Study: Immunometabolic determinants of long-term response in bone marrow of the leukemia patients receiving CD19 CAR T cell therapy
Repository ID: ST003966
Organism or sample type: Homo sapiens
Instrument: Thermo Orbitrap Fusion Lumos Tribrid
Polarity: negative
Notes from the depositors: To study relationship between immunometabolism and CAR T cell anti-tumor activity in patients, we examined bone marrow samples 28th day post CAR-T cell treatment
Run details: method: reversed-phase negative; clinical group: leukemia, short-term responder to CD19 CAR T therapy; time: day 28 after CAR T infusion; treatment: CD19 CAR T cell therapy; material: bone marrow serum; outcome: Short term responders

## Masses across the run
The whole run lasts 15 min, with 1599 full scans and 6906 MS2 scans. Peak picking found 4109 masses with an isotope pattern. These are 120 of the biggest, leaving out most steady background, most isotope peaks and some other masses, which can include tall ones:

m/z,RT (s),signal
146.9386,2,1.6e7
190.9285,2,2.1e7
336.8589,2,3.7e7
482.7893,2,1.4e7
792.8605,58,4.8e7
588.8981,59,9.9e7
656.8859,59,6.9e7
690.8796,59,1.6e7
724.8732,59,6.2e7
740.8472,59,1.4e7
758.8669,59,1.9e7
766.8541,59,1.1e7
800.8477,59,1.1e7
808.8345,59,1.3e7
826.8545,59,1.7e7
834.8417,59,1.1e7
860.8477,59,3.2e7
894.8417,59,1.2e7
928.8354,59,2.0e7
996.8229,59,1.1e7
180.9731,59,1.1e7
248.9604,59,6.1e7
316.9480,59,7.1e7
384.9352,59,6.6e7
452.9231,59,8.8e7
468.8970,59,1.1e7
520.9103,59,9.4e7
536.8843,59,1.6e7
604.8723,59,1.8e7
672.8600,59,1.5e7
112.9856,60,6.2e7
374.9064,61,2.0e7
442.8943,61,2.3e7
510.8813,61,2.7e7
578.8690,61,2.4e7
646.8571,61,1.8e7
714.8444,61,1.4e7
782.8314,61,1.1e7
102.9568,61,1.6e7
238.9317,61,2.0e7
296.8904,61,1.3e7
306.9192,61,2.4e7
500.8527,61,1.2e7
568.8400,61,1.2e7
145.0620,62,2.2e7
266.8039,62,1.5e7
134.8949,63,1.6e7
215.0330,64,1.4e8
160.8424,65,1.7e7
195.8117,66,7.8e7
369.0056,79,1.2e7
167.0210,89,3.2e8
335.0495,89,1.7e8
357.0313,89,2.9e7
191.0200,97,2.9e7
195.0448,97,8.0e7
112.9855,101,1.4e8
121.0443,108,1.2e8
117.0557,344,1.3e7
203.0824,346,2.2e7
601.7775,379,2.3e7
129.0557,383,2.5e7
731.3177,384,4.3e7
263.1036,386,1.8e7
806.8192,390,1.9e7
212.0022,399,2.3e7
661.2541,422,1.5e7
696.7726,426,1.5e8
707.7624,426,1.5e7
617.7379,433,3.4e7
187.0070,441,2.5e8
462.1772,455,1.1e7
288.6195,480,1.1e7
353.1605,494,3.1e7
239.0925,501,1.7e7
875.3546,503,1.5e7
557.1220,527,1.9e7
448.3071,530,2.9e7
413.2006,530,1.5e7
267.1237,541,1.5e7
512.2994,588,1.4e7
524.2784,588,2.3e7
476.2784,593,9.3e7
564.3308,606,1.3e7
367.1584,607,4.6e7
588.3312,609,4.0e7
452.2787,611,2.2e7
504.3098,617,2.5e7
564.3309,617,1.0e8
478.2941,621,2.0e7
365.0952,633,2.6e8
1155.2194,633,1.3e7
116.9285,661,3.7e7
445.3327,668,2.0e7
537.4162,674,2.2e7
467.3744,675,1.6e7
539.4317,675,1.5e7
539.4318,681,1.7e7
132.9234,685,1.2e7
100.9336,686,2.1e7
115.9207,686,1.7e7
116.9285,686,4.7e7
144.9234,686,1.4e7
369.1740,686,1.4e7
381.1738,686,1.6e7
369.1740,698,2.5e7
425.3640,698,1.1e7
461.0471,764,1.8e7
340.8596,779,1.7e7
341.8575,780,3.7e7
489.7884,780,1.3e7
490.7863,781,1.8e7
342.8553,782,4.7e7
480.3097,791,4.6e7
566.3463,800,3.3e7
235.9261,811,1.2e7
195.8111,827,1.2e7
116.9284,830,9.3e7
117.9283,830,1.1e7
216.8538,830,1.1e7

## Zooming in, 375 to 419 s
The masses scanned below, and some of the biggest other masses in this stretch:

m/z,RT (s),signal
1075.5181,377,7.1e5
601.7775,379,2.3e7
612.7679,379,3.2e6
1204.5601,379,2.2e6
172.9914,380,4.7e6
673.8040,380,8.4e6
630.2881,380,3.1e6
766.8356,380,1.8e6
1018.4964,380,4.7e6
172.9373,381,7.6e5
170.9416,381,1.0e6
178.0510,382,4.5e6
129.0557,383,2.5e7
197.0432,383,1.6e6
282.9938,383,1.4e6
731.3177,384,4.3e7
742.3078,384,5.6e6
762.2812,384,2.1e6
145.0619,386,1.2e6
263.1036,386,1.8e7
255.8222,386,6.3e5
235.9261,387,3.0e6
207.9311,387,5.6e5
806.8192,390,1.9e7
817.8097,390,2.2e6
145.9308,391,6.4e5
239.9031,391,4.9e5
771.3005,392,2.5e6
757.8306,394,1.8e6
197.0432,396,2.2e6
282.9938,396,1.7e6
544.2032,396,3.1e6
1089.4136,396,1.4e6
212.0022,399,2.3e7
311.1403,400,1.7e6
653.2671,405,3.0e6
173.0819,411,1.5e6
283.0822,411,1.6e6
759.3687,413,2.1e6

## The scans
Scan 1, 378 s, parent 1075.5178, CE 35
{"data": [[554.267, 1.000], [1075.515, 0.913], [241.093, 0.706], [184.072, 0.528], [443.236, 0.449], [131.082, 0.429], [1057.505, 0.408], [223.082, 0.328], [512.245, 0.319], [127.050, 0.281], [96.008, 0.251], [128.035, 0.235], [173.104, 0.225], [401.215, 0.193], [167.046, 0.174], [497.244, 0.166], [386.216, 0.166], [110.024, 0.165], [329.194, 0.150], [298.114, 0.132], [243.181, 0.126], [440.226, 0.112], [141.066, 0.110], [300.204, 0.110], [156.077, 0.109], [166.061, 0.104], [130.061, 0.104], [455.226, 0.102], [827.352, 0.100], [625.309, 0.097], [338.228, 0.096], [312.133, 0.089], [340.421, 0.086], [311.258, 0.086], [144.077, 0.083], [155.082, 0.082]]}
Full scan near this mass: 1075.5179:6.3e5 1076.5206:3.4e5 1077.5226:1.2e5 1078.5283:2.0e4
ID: Unassigned.

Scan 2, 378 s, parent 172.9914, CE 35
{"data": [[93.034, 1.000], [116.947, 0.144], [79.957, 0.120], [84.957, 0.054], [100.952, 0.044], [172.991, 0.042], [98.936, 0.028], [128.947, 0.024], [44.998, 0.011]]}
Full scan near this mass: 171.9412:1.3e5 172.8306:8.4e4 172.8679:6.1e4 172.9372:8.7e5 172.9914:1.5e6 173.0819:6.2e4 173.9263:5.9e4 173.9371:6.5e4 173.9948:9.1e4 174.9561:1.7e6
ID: Likely Phenylsulfate, O=S(=O)(O)Oc1ccccc1 (C6H6O4S, [M-H]-). Estimated probability 0.82. Class: Organic sulfuric acids and derivatives.
Ranked candidates for C6H6O4S [M-H]-: Phenylsulfate, O=S(=O)(O)Oc1ccccc1: 0.82 | something else: 0.18
Assigned peaks: m/z 93.034 C6H5O- | m/z 172.991 precursor

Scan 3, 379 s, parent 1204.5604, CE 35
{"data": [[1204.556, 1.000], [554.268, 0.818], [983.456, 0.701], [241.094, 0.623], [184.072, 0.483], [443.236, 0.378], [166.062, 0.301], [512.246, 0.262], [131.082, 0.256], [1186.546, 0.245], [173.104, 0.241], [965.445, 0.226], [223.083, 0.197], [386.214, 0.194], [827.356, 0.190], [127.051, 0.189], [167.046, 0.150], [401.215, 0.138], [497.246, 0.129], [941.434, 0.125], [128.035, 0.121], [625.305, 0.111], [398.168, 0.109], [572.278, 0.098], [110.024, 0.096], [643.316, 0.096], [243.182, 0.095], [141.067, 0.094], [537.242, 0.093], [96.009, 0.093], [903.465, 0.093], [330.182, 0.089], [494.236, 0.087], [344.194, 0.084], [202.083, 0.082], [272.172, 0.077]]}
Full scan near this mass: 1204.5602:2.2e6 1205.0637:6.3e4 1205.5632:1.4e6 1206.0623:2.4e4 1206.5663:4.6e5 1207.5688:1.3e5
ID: Ion formula probably C51H78N15O19-. Estimated probability 0.78.
Assigned peaks: m/z 96.009 C4H2NO2- | m/z 110.024 C5H4NO2- | m/z 127.051 C5H7N2O2- | m/z 128.035 C5H6NO3- | m/z 131.082 C5H11N2O2- | m/z 141.067 C6H9N2O2- | m/z 166.062 C7H8N3O2- | m/z 167.046 C7H7N2O3- | m/z 173.104 C6H13N4O2- | m/z 184.072 C7H10N3O3- | m/z 223.083 C9H11N4O3- | m/z 243.182 C11H23N4O2- | m/z 272.172 C11H22N5O3- | m/z 330.182 C20H26O4-• | m/z 344.194 C15H22N9O- | m/z 386.214 C15H28N7O5- | m/z 398.168 C17H20N9O3- | m/z 401.215 C17H25N10O2- | m/z 494.236 C25H36NO9- | m/z 1186.546 C51H76N15O18- | m/z 1204.556 precursor

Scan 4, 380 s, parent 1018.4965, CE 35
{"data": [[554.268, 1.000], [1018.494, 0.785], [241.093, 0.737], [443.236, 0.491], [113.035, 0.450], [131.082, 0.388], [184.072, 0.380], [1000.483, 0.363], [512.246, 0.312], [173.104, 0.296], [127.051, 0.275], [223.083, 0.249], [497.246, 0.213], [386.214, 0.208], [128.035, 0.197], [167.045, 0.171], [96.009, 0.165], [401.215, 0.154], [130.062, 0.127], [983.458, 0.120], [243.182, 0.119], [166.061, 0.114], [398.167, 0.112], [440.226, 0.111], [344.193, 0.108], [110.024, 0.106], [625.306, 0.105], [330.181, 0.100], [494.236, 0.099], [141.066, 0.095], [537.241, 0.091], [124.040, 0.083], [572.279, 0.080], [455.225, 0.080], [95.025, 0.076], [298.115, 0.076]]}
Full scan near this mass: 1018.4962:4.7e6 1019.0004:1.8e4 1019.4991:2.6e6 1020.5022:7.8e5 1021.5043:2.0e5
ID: Ion formula probably C44H68N13O15-. Estimated probability 0.78.
Assigned peaks: m/z 95.025 C4H3N2O- | m/z 96.009 C4H2NO2- | m/z 110.024 C5H4NO2- | m/z 113.035 C4H5N2O2- | m/z 124.040 C6H6NO2- | m/z 127.051 C5H7N2O2- | m/z 128.035 C5H6NO3- | m/z 130.062 C4H8N3O2- | m/z 131.082 C5H11N2O2- | m/z 141.066 C6H9N2O2- | m/z 166.061 C7H8N3O2- | m/z 167.045 C7H7N2O3- | m/z 173.104 C6H13N4O2- | m/z 184.072 C7H10N3O3- | m/z 223.083 C9H11N4O3- | m/z 241.093 C9H13N4O4- | m/z 243.182 C11H23N4O2- | m/z 330.181 C18H24N3O3- | m/z 386.214 C15H28N7O5- | m/z 1000.483 C44H66N13O14- | m/z 1018.494 precursor

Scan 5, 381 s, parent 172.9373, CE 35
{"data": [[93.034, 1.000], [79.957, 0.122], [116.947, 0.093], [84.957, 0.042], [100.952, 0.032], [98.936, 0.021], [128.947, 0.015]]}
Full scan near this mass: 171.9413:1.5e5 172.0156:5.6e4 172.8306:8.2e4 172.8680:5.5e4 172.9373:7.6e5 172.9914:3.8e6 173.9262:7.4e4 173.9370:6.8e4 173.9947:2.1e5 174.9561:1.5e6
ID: Likely inorganic or metal-containing ion. This scan alone may not settle the call. Estimated probability 0.78. The spectrum may be mixed.

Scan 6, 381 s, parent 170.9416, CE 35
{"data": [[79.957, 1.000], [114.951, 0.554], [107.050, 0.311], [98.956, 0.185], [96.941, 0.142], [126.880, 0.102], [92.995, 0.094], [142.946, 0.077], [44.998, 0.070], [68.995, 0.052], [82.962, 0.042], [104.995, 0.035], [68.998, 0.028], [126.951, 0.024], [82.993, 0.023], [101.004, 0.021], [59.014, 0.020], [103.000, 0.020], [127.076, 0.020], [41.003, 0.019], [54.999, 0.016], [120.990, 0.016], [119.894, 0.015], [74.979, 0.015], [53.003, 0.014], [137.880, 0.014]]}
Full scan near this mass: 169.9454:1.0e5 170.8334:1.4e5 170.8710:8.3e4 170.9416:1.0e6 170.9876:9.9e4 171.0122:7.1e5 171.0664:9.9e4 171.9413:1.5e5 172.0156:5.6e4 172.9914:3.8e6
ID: No confident match or formula. The spectrum may be mixed.

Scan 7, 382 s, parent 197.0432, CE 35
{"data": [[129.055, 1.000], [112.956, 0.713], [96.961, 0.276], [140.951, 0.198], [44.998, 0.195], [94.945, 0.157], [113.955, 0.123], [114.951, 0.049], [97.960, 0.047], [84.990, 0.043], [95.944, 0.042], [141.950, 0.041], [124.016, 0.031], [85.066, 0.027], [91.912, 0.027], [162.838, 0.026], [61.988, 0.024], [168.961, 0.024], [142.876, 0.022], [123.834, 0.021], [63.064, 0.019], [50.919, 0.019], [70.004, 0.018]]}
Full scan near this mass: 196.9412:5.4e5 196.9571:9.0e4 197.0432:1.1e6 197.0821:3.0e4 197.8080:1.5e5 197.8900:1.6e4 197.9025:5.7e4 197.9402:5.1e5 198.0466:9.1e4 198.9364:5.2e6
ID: The ion is C7H10NaO5-. Another ion of the same compound would help confirm this. Some main peaks are unassigned, so the spectrum may be mixed.

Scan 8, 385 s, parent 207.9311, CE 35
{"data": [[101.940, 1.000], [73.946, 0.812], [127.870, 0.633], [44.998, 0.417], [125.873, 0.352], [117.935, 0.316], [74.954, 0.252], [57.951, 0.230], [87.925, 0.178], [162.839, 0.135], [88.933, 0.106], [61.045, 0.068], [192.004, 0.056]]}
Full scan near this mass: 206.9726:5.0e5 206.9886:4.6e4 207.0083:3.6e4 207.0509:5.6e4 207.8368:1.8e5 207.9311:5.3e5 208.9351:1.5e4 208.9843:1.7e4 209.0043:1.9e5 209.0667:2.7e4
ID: Likely inorganic or metal-containing ion. Estimated probability 0.80.

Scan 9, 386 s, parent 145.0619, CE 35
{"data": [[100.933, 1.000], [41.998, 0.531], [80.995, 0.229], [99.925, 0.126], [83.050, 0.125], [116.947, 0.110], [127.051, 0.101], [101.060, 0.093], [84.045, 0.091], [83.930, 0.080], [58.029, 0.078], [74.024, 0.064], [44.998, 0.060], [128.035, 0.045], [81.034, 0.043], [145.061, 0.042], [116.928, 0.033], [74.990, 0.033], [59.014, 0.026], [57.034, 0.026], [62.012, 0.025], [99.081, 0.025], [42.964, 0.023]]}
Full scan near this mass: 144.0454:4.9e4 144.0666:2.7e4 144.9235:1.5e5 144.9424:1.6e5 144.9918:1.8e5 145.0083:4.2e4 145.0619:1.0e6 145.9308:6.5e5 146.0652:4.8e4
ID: Ion C5H9N2O3-, likely [M-H]- of C5H10N2O3; structure open. Some main peaks are unassigned, so the spectrum may be mixed.

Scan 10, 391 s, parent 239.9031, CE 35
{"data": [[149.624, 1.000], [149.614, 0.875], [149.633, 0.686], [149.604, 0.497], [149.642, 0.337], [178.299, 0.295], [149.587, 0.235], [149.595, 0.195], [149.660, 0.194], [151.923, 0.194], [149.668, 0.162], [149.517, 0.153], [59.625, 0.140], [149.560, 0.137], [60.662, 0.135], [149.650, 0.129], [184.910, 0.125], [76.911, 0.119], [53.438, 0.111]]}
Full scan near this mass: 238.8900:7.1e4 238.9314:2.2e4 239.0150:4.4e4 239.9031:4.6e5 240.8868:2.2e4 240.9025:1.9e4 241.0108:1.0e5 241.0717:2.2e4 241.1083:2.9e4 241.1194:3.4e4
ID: Reads as iron adduct ion (FeC3H4O7S-). This scan alone may not settle the call. Estimated probability 0.70.

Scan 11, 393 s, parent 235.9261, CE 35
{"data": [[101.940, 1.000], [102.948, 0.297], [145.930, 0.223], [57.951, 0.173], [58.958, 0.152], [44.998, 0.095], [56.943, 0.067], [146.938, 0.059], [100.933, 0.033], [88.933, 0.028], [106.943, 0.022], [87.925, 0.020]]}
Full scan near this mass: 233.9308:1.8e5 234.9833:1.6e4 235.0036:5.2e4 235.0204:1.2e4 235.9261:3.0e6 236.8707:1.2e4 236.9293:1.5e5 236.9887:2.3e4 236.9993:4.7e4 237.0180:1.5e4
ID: Likely inorganic or metal-containing ion. Estimated probability 0.80.

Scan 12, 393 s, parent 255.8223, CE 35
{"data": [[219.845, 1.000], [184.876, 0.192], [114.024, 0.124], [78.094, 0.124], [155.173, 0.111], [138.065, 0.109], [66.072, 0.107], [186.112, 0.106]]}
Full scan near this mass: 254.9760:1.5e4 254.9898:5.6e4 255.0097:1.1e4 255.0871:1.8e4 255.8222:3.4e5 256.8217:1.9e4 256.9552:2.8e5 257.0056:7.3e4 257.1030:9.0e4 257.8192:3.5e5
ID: Likely inorganic or metal-containing ion. This scan alone may not settle the call. Estimated probability 0.78.

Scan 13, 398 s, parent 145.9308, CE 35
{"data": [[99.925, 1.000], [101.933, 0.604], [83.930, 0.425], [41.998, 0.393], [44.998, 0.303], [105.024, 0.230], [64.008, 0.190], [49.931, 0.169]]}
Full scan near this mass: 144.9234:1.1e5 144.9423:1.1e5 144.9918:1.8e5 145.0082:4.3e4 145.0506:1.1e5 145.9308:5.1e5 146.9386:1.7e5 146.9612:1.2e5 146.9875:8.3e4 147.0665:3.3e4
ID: Likely inorganic or metal-containing ion. Estimated probability 0.80.

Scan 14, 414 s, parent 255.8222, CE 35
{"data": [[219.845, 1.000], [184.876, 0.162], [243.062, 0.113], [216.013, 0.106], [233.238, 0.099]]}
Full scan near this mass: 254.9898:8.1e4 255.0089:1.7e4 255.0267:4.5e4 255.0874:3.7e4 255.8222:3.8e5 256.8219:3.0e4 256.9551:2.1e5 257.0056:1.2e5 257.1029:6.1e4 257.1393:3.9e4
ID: Likely inorganic or metal-containing ion. This scan alone may not settle the call. Estimated probability 0.78.

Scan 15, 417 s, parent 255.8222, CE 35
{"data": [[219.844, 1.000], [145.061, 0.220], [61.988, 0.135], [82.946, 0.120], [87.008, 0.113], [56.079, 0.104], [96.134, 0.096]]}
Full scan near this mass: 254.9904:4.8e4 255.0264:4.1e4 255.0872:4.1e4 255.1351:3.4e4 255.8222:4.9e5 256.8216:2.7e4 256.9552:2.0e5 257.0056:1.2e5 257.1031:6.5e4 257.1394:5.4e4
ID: Likely inorganic or metal-containing ion. This scan alone may not settle the call. Estimated probability 0.78.

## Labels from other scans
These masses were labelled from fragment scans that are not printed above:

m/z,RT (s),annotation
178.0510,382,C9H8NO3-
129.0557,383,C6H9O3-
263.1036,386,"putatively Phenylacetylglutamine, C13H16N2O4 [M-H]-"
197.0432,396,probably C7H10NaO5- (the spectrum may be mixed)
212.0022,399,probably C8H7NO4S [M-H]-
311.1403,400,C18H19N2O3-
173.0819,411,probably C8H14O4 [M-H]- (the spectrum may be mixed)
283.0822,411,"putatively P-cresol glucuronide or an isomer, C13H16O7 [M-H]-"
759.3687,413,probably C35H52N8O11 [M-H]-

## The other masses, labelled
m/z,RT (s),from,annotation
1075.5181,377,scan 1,no label
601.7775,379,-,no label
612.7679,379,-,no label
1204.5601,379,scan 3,tentatively C51H78N15O19-
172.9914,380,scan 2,"likely Phenylsulfate, C6H6O4S [M-H]-"
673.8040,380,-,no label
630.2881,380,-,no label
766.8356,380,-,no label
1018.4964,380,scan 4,tentatively C44H68N13O15-
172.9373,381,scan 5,probably an inorganic or metal-containing ion
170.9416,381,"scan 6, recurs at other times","no label (perhaps background, or a peak's tail)"
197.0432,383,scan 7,probably C7H10NaO5- (the spectrum may be mixed)
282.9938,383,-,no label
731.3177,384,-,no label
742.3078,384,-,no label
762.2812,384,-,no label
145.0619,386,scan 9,probably C5H10N2O3 [M-H]- (the spectrum may be mixed)
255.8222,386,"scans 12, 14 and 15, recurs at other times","probably an inorganic or metal-containing ion (perhaps background, or a peak's tail)"
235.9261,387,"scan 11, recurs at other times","probably an inorganic or metal-containing ion (perhaps background, or a peak's tail)"
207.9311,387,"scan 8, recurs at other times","probably an inorganic or metal-containing ion (perhaps background, or a peak's tail)"
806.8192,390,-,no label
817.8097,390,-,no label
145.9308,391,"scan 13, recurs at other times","probably an inorganic or metal-containing ion (perhaps background, or a peak's tail)"
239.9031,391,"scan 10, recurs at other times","probably an iron adduct ion (perhaps background, or a peak's tail)"
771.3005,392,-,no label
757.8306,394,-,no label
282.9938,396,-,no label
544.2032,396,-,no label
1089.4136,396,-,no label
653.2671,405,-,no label